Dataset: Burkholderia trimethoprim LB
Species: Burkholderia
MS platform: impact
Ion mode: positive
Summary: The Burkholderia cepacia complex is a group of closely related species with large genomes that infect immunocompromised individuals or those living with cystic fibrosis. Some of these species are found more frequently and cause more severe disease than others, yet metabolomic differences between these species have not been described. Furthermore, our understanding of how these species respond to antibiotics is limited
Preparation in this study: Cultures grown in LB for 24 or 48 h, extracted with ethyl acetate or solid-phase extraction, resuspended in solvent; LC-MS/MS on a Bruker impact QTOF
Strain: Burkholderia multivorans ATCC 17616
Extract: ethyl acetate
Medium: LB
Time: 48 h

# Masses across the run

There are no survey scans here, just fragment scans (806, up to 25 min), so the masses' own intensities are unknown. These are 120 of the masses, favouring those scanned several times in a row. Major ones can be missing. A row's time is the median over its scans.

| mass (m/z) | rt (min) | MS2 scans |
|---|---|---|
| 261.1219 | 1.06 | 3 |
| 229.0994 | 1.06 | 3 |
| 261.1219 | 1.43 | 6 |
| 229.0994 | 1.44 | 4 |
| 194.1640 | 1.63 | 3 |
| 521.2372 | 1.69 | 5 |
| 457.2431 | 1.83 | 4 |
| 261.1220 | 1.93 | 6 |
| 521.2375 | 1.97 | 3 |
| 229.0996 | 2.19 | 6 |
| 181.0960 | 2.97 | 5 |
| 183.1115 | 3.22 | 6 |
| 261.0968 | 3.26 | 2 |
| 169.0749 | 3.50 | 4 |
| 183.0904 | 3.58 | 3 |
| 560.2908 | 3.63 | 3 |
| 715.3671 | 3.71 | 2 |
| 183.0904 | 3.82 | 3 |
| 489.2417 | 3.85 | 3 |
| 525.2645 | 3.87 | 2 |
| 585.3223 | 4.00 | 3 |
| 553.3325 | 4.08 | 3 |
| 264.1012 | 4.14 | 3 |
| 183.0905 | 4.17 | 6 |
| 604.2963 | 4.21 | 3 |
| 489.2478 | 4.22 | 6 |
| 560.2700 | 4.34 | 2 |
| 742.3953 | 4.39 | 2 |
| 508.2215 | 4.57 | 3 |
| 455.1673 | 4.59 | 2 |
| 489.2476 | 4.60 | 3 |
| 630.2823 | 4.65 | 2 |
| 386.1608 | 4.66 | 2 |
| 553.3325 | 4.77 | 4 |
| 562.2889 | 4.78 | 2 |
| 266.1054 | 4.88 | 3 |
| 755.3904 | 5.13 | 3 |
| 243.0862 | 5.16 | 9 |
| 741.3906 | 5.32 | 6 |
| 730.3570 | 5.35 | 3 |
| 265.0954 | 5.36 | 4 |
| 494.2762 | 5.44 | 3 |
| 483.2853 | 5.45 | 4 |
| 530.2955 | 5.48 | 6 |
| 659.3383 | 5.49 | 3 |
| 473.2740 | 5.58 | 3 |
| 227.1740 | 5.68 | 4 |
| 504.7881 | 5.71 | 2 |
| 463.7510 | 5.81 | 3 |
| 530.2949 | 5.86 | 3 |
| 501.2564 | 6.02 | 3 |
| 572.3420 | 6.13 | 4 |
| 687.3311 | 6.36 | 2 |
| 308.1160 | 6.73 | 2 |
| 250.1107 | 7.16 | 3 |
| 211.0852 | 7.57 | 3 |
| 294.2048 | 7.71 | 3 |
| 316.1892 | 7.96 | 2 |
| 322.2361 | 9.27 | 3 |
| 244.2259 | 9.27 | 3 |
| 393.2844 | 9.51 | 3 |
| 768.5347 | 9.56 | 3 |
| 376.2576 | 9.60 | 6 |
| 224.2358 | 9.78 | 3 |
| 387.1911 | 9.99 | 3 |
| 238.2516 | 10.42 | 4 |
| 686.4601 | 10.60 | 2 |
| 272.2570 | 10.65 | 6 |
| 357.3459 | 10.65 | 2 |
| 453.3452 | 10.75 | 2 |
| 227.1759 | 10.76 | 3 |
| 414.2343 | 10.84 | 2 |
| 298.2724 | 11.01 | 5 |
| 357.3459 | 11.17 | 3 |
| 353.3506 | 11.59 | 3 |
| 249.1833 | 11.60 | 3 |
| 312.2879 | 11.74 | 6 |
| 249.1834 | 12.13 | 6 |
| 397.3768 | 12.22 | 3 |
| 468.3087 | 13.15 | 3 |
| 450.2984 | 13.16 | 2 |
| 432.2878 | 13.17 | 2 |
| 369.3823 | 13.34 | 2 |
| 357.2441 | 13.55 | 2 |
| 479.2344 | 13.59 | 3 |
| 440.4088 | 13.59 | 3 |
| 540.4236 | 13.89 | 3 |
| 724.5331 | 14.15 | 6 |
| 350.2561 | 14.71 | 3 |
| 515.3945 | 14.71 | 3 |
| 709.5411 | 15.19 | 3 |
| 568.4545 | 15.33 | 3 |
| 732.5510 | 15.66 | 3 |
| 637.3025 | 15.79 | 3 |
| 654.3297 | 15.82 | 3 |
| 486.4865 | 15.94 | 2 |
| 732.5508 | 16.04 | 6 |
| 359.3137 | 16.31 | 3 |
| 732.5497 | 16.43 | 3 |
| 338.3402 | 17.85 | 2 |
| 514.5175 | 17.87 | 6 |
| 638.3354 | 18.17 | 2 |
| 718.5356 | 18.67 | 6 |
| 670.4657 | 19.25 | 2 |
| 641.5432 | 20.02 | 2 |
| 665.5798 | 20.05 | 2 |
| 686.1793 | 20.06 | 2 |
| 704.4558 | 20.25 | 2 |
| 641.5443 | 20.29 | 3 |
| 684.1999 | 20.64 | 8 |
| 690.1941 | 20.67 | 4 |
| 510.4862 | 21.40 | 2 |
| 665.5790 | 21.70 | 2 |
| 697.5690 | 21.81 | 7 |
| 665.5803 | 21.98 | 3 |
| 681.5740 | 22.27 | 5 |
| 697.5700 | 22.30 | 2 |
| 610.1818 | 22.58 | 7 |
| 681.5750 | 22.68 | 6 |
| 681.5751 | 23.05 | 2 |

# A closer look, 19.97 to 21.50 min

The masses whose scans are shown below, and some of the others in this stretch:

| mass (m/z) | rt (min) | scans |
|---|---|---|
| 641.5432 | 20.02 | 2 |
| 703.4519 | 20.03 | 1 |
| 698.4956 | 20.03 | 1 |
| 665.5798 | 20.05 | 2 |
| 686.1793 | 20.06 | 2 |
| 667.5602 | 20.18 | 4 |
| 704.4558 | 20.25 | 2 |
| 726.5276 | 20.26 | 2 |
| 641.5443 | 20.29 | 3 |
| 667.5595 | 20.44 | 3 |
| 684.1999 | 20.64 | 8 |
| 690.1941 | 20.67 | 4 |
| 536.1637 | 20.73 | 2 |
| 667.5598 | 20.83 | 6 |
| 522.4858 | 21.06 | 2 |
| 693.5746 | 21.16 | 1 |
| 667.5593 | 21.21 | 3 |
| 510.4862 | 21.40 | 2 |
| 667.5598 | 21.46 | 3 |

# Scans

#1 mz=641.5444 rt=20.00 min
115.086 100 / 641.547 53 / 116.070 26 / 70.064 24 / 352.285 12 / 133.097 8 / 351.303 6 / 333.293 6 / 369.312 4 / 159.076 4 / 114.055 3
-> Small ions: 116.070 C5H10NO2+, 115.086 C5H11N2O+, 70.064 C4H8N+. Commonly read as 70.064 (proline immonium), though other structures fit. Formula candidates: C37H73N2O6+ 0.36. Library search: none.

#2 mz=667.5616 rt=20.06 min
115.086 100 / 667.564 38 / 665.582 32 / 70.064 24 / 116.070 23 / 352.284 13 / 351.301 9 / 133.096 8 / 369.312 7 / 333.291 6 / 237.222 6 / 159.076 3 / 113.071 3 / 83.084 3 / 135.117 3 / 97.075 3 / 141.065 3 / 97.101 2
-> Ion C39H75N2O6+, likely [M+H]+ of C39H74N2O6; structure open.
Chance of each structure for C39H74N2O6 [M+H]+:
11% CCCCCCC=CCCCCCCCC(O)CC(=O)OC(CCCCCCCCCCCCC)CC(=O)NC(CCCN)C(=O)O (in silico)
89% other
Annotated peaks:
m/z 70.064 C4H8N+
m/z 115.086 C5H11N2O+
m/z 116.070 C5H10NO2+
m/z 133.096 C5H13N2O2+
m/z 351.301 C26H39+
m/z 352.284 C21H38NO3+
m/z 667.564 C39H75N2O6+ precursor

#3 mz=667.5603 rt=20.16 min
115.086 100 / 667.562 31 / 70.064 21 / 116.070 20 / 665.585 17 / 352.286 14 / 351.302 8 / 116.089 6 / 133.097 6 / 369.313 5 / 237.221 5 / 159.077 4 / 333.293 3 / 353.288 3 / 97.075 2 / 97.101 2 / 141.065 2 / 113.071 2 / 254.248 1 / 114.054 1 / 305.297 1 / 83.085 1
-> Ion C39H75N2O6+, likely [M+H]+ of C39H74N2O6; structure open. Class: Carboxylic acids and derivatives.
Chance of each structure for C39H74N2O6 [M+H]+:
11% CCCCCCC=CCCCCCCCC(O)CC(=O)OC(CCCCCCCCCCCCC)CC(=O)NC(CCCN)C(=O)O (in silico)
89% other
Annotated peaks:
m/z 70.064 C4H8N+
m/z 115.086 C5H11N2O+
m/z 116.070 C5H10NO2+
m/z 133.097 C5H13N2O2+
m/z 351.302 C26H39+
m/z 352.286 C24H36N2+•
m/z 667.562 C39H75N2O6+ precursor

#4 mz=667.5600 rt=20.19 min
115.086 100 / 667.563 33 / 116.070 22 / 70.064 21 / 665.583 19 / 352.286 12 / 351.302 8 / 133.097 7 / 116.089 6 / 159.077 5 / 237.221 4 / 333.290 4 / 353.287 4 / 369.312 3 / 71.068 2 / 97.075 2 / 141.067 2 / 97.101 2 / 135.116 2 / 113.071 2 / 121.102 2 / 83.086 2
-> Ion C39H75N2O6+, likely [M+H]+ of C39H74N2O6; structure open. Class: Carboxylic acids and derivatives.
Chance of each structure for C39H74N2O6 [M+H]+:
11% CCCCCCC=CCCCCCCCC(O)CC(=O)OC(CCCCCCCCCCCCC)CC(=O)NC(CCCN)C(=O)O (in silico)
89% other
Annotated peaks:
m/z 70.064 C4H8N+
m/z 115.086 C5H11N2O+
m/z 116.070 C5H10NO2+
m/z 133.097 C5H13N2O2+
m/z 237.221 C16H29O+
m/z 351.302 C26H39+
m/z 352.286 C24H36N2+•
m/z 667.563 C39H75N2O6+ precursor

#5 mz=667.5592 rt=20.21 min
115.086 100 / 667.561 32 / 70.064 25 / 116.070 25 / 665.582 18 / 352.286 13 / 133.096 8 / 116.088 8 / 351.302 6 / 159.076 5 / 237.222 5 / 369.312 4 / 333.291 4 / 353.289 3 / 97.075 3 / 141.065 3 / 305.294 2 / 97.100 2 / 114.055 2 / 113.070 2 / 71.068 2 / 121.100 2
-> Ion C39H75N2O6+, likely [M+H]+ of C39H74N2O6; structure open.
Chance of each structure for C39H74N2O6 [M+H]+:
11% CCCCCCC=CCCCCCCCC(O)CC(=O)OC(CCCCCCCCCCCCC)CC(=O)NC(CCCN)C(=O)O (in silico)
89% other
Annotated peaks:
m/z 70.064 C4H8N+
m/z 115.086 C5H11N2O+
m/z 116.070 C5H10NO2+
m/z 133.096 C5H13N2O2+
m/z 159.076 C6H11N2O3+
m/z 351.302 C26H39+
m/z 352.286 C24H36N2+•
m/z 667.561 C39H75N2O6+ precursor

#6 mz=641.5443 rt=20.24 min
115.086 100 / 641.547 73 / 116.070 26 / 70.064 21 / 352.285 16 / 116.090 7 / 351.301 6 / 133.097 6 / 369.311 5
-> Ion C37H73N2O6+, likely [M+H]+ of C37H72N2O6; structure open. Class: Carboxylic acids and derivatives.
Annotated peaks:
m/z 70.064 C4H8N+
m/z 115.086 C5H11N2O+
m/z 116.070 C5H10NO2+
m/z 133.097 C5H13N2O2+
m/z 352.285 C24H36N2+•
m/z 641.547 C37H73N2O6+ precursor

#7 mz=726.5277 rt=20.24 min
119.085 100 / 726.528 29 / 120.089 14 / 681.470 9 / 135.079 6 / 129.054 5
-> Small ions: 129.054 C6H9O3+, 119.085 C9H11+. Formula: undetermined. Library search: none.

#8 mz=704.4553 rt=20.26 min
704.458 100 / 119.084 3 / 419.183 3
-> Best ion formula, uncertain: C42H64NaO7+. The selected precursor is its M+1 isotope peak.

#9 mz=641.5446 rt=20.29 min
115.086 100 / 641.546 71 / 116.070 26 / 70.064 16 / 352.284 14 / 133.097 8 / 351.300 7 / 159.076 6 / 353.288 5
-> Ion C37H73N2O6+, likely [M+H]+ of C37H72N2O6; structure open.
Annotated peaks:
m/z 70.064 C4H8N+
m/z 115.086 C5H11N2O+
m/z 116.070 C5H10NO2+
m/z 133.097 C5H13N2O2+
m/z 159.076 C6H11N2O3+
m/z 352.284 C21H38NO3+
m/z 641.546 C37H73N2O6+ precursor

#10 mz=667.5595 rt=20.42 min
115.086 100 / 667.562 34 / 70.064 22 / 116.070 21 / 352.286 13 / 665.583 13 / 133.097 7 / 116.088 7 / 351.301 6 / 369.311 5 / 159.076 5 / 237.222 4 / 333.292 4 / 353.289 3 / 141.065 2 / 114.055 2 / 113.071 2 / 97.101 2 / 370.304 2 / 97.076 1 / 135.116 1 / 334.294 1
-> Ion C39H75N2O6+, likely [M+H]+ of C39H74N2O6; structure open.
Chance of each structure for C39H74N2O6 [M+H]+:
11% CCCCCCC=CCCCCCCCC(O)CC(=O)OC(CCCCCCCCCCCCC)CC(=O)NC(CCCN)C(=O)O (in silico)
89% other
Annotated peaks:
m/z 70.064 C4H8N+
m/z 115.086 C5H11N2O+
m/z 116.070 C5H10NO2+
m/z 133.097 C5H13N2O2+
m/z 159.076 C6H11N2O3+
m/z 352.286 C24H36N2+•
m/z 667.562 C39H75N2O6+ precursor

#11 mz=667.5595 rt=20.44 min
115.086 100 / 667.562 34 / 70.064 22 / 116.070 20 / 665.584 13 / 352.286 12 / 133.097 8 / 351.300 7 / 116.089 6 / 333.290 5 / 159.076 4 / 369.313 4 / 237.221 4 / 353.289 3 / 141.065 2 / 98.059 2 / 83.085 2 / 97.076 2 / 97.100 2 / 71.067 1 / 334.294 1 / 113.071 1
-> Ion C39H75N2O6+, likely [M+H]+ of C39H74N2O6; structure open.
Chance of each structure for C39H74N2O6 [M+H]+:
11% CCCCCCC=CCCCCCCCC(O)CC(=O)OC(CCCCCCCCCCCCC)CC(=O)NC(CCCN)C(=O)O (in silico)
89% other
Annotated peaks:
m/z 70.064 C4H8N+
m/z 115.086 C5H11N2O+
m/z 116.070 C5H10NO2+
m/z 133.097 C5H13N2O2+
m/z 159.076 C6H11N2O3+
m/z 351.300 C21H39N2O2+
m/z 352.286 C24H36N2+•
m/z 667.562 C39H75N2O6+ precursor

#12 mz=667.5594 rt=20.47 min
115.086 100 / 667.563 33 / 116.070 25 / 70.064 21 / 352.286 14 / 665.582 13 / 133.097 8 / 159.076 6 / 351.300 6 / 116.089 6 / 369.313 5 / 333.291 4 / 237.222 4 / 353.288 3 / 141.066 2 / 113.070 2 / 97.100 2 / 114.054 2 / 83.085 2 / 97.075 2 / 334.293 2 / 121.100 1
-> Ion C39H75N2O6+, likely [M+H]+ of C39H74N2O6; structure open.
Chance of each structure for C39H74N2O6 [M+H]+:
11% CCCCCCC=CCCCCCCCC(O)CC(=O)OC(CCCCCCCCCCCCC)CC(=O)NC(CCCN)C(=O)O (in silico)
89% other
Annotated peaks:
m/z 70.064 C4H8N+
m/z 115.086 C5H11N2O+
m/z 116.070 C5H10NO2+
m/z 133.097 C5H13N2O2+
m/z 159.076 C6H11N2O3+
m/z 352.286 C24H36N2+•
m/z 667.563 C39H75N2O6+ precursor

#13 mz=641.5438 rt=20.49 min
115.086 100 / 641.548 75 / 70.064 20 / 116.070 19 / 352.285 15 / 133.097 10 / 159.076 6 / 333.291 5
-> Small ions: 159.076 C6H11N2O3+, 133.097 C5H13N2O2+, 116.070 C5H10NO2+, 115.086 C5H11N2O+. Formula candidates: C37H73N2O6+ 0.36. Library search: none.

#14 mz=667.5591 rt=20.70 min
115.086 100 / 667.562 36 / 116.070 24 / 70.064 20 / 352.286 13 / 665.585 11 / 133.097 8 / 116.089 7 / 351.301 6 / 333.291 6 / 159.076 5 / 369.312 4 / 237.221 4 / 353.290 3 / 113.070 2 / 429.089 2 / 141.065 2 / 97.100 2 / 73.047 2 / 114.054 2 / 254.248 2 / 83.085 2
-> Ion C39H75N2O6+, likely [M+H]+ of C39H74N2O6; structure open.
Chance of each structure for C39H74N2O6 [M+H]+:
11% CCCCCCC=CCCCCCCCC(O)CC(=O)OC(CCCCCCCCCCCCC)CC(=O)NC(CCCN)C(=O)O (in silico)
89% other
Annotated peaks:
m/z 70.064 C4H8N+
m/z 115.086 C5H11N2O+
m/z 116.070 C5H10NO2+
m/z 133.097 C5H13N2O2+
m/z 159.076 C6H11N2O3+
m/z 351.301 C26H39+
m/z 352.286 C24H36N2+•
m/z 667.562 C39H75N2O6+ precursor

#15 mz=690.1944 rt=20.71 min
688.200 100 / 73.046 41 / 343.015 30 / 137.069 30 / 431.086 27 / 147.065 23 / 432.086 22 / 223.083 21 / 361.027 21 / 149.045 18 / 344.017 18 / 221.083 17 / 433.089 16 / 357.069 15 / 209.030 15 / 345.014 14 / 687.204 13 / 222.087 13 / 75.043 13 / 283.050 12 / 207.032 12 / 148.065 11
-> Small ions: 149.045 C6H5N4O+, 75.043 C3H7O2+. Formula: undetermined. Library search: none.

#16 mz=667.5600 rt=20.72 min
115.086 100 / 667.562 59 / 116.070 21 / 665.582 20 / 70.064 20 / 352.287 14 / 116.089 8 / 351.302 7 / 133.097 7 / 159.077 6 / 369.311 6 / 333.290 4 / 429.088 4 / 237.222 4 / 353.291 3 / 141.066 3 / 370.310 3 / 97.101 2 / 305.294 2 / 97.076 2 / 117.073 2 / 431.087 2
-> Small ions: 133.097 C5H13N2O2+, 116.070 C5H10NO2+, 115.086 C5H11N2O+, 70.064 C4H8N+. Commonly read as 70.064 (proline immonium), though other structures fit. Formula: undetermined. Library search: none.

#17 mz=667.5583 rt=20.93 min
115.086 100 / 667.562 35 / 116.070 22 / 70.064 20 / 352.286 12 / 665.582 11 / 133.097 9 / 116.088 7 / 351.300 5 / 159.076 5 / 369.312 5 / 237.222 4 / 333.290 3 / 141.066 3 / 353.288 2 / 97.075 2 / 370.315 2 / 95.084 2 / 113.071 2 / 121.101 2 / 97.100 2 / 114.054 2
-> Ion C39H75N2O6+, likely [M+H]+ of C39H74N2O6; structure open.
Chance of each structure for C39H74N2O6 [M+H]+:
11% CCCCCCC=CCCCCCCCC(O)CC(=O)OC(CCCCCCCCCCCCC)CC(=O)NC(CCCN)C(=O)O (in silico)
89% other
Annotated peaks:
m/z 70.064 C4H8N+
m/z 115.086 C5H11N2O+
m/z 116.070 C5H10NO2+
m/z 133.097 C5H13N2O2+
m/z 159.076 C6H11N2O3+
m/z 352.286 C24H36N2+•
m/z 667.562 C39H75N2O6+ precursor

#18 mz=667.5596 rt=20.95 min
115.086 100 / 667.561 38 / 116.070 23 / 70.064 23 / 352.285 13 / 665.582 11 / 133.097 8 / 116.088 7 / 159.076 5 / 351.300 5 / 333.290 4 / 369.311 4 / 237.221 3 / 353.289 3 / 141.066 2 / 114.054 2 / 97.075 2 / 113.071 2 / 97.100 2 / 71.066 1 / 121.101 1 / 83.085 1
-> Ion C39H75N2O6+, likely [M+H]+ of C39H74N2O6; structure open.
Chance of each structure for C39H74N2O6 [M+H]+:
11% CCCCCCC=CCCCCCCCC(O)CC(=O)OC(CCCCCCCCCCCCC)CC(=O)NC(CCCN)C(=O)O (in silico)
89% other
Annotated peaks:
m/z 70.064 C4H8N+
m/z 115.086 C5H11N2O+
m/z 116.070 C5H10NO2+
m/z 133.097 C5H13N2O2+
m/z 159.076 C6H11N2O3+
m/z 352.285 C24H36N2+•
m/z 667.561 C39H75N2O6+ precursor

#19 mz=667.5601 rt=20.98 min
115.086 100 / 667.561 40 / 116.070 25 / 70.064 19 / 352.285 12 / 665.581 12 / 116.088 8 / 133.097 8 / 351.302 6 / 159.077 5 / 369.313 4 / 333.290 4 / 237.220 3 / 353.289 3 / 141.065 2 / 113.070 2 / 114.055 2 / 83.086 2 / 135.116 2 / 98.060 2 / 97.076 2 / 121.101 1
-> Ion C39H75N2O6+, likely [M+H]+ of C39H74N2O6; structure open.
Chance of each structure for C39H74N2O6 [M+H]+:
11% CCCCCCC=CCCCCCCCC(O)CC(=O)OC(CCCCCCCCCCCCC)CC(=O)NC(CCCN)C(=O)O (in silico)
89% other
Annotated peaks:
m/z 70.064 C4H8N+
m/z 115.086 C5H11N2O+
m/z 116.070 C5H10NO2+
m/z 133.097 C5H13N2O2+
m/z 351.302 C26H39+
m/z 352.285 C24H36N2+•
m/z 667.561 C39H75N2O6+ precursor

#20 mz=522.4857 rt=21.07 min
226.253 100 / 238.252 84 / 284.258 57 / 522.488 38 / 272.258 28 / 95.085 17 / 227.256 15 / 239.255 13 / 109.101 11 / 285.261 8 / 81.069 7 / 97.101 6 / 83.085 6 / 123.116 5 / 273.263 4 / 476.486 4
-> Small ions: 123.116 C9H15+, 109.101 C8H13+, 97.101 C7H13+, 95.085 C7H11+, 83.085 C6H11+, 81.069 C6H9+. Formula: undetermined. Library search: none.

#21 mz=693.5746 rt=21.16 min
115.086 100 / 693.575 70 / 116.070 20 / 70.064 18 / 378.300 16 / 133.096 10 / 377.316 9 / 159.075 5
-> Ion C41H77N2O6+, likely [M+H]+ of C41H76N2O6; structure open.
Annotated peaks:
m/z 70.064 C4H8N+
m/z 115.086 C5H11N2O+
m/z 116.070 C5H10NO2+
m/z 133.096 C5H13N2O2+
m/z 159.075 C6H11N2O3+
m/z 377.316 C23H41N2O2+
m/z 378.300 C26H38N2+•
m/z 693.575 C41H77N2O6+ precursor

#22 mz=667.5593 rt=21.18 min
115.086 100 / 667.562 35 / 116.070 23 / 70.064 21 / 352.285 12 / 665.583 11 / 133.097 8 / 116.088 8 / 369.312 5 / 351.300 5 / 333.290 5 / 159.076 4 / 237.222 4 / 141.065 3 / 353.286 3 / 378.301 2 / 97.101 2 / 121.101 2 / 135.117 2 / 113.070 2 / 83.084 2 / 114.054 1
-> Ion C39H75N2O6+, likely [M+H]+ of C39H74N2O6; structure open.
Chance of each structure for C39H74N2O6 [M+H]+:
11% CCCCCCC=CCCCCCCCC(O)CC(=O)OC(CCCCCCCCCCCCC)CC(=O)NC(CCCN)C(=O)O (in silico)
89% other
Annotated peaks:
m/z 70.064 C4H8N+
m/z 115.086 C5H11N2O+
m/z 116.070 C5H10NO2+
m/z 133.097 C5H13N2O2+
m/z 159.076 C6H11N2O3+
m/z 333.290 C21H37N2O+
m/z 351.300 C21H39N2O2+
m/z 352.285 C24H36N2+•
m/z 667.562 C39H75N2O6+ precursor

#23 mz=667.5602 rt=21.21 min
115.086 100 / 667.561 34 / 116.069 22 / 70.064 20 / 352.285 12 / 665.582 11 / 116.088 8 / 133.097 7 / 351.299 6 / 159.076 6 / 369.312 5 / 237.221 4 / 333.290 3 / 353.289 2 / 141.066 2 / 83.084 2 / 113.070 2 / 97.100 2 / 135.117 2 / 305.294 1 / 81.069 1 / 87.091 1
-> Ion C39H75N2O6+, likely [M+H]+ of C39H74N2O6; structure open.
Chance of each structure for C39H74N2O6 [M+H]+:
11% CCCCCCC=CCCCCCCCC(O)CC(=O)OC(CCCCCCCCCCCCC)CC(=O)NC(CCCN)C(=O)O (in silico)
89% other
Annotated peaks:
m/z 70.064 C4H8N+
m/z 115.086 C5H11N2O+
m/z 116.069 C5H10NO2+
m/z 133.097 C5H13N2O2+
m/z 159.076 C6H11N2O3+
m/z 351.299 C21H39N2O2+
m/z 352.285 C24H36N2+•
m/z 667.561 C39H75N2O6+ precursor

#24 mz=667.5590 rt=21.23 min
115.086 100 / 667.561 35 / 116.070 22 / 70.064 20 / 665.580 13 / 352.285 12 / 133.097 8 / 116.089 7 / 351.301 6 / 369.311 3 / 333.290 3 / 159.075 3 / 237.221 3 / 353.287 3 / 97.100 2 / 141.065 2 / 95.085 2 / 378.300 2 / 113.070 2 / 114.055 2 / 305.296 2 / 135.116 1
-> Ion C39H75N2O6+, likely [M+H]+ of C39H74N2O6; structure open.
Chance of each structure for C39H74N2O6 [M+H]+:
11% CCCCCCC=CCCCCCCCC(O)CC(=O)OC(CCCCCCCCCCCCC)CC(=O)NC(CCCN)C(=O)O (in silico)
89% other
Annotated peaks:
m/z 70.064 C4H8N+
m/z 115.086 C5H11N2O+
m/z 116.070 C5H10NO2+
m/z 133.097 C5H13N2O2+
m/z 352.285 C24H36N2+•
m/z 667.561 C39H75N2O6+ precursor

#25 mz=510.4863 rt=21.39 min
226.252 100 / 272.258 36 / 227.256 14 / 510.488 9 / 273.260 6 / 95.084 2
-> [M+H]+ of C32H63NO3; probably 2-(hexadecanoylamino)hexadecanoic acid, CCCCCCCCCCCCCCCC(=O)NC(CCCCCCCCCCCCCC)C(=O)O or a near isomer.
Annotated peaks:
m/z 226.252 C15H32N+
m/z 272.258 C16H34NO2+
m/z 510.488 C32H64NO3+ precursor

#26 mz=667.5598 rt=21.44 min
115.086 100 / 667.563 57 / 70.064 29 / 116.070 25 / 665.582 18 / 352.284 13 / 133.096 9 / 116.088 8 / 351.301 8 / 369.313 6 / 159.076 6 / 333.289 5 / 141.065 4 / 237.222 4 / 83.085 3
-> Small ions: 133.096 C5H13N2O2+, 116.070 C5H10NO2+, 115.086 C5H11N2O+, 70.064 C4H8N+. Commonly read as 70.064 (proline immonium), though other structures fit. Formula: undetermined. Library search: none.

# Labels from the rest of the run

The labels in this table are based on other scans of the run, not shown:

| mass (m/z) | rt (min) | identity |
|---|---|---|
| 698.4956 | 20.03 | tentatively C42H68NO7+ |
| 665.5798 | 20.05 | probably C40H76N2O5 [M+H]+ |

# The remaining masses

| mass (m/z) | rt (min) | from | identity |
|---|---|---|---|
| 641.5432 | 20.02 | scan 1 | unknown |
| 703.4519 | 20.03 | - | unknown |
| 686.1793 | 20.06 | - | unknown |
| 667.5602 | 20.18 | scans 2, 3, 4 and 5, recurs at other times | probably C39H74N2O6 [M+H]+ (perhaps background, or a peak's tail) |
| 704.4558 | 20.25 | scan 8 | perhaps an isotope peak of C42H64NaO7+ |
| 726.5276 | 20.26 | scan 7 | unknown |
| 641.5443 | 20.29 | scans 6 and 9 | probably C37H72N2O6 [M+H]+ |
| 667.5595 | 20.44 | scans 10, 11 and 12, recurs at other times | probably C39H74N2O6 [M+H]+ (perhaps background, or a peak's tail) |
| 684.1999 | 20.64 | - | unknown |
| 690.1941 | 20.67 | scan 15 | unknown |
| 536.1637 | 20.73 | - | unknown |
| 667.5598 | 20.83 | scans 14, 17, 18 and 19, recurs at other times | probably C39H74N2O6 [M+H]+ (perhaps background, or a peak's tail) |
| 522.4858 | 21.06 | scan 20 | unknown |
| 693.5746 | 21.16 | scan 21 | probably C41H76N2O6 [M+H]+ |
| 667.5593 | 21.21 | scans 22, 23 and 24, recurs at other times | probably C39H74N2O6 [M+H]+ (perhaps background, or a peak's tail) |
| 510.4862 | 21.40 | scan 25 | likely 2-(hexadecanoylamino)hexadecanoic acid or an isomer, C32H63NO3 [M+H]+ |
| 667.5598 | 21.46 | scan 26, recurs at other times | unknown (perhaps background, or a peak's tail) |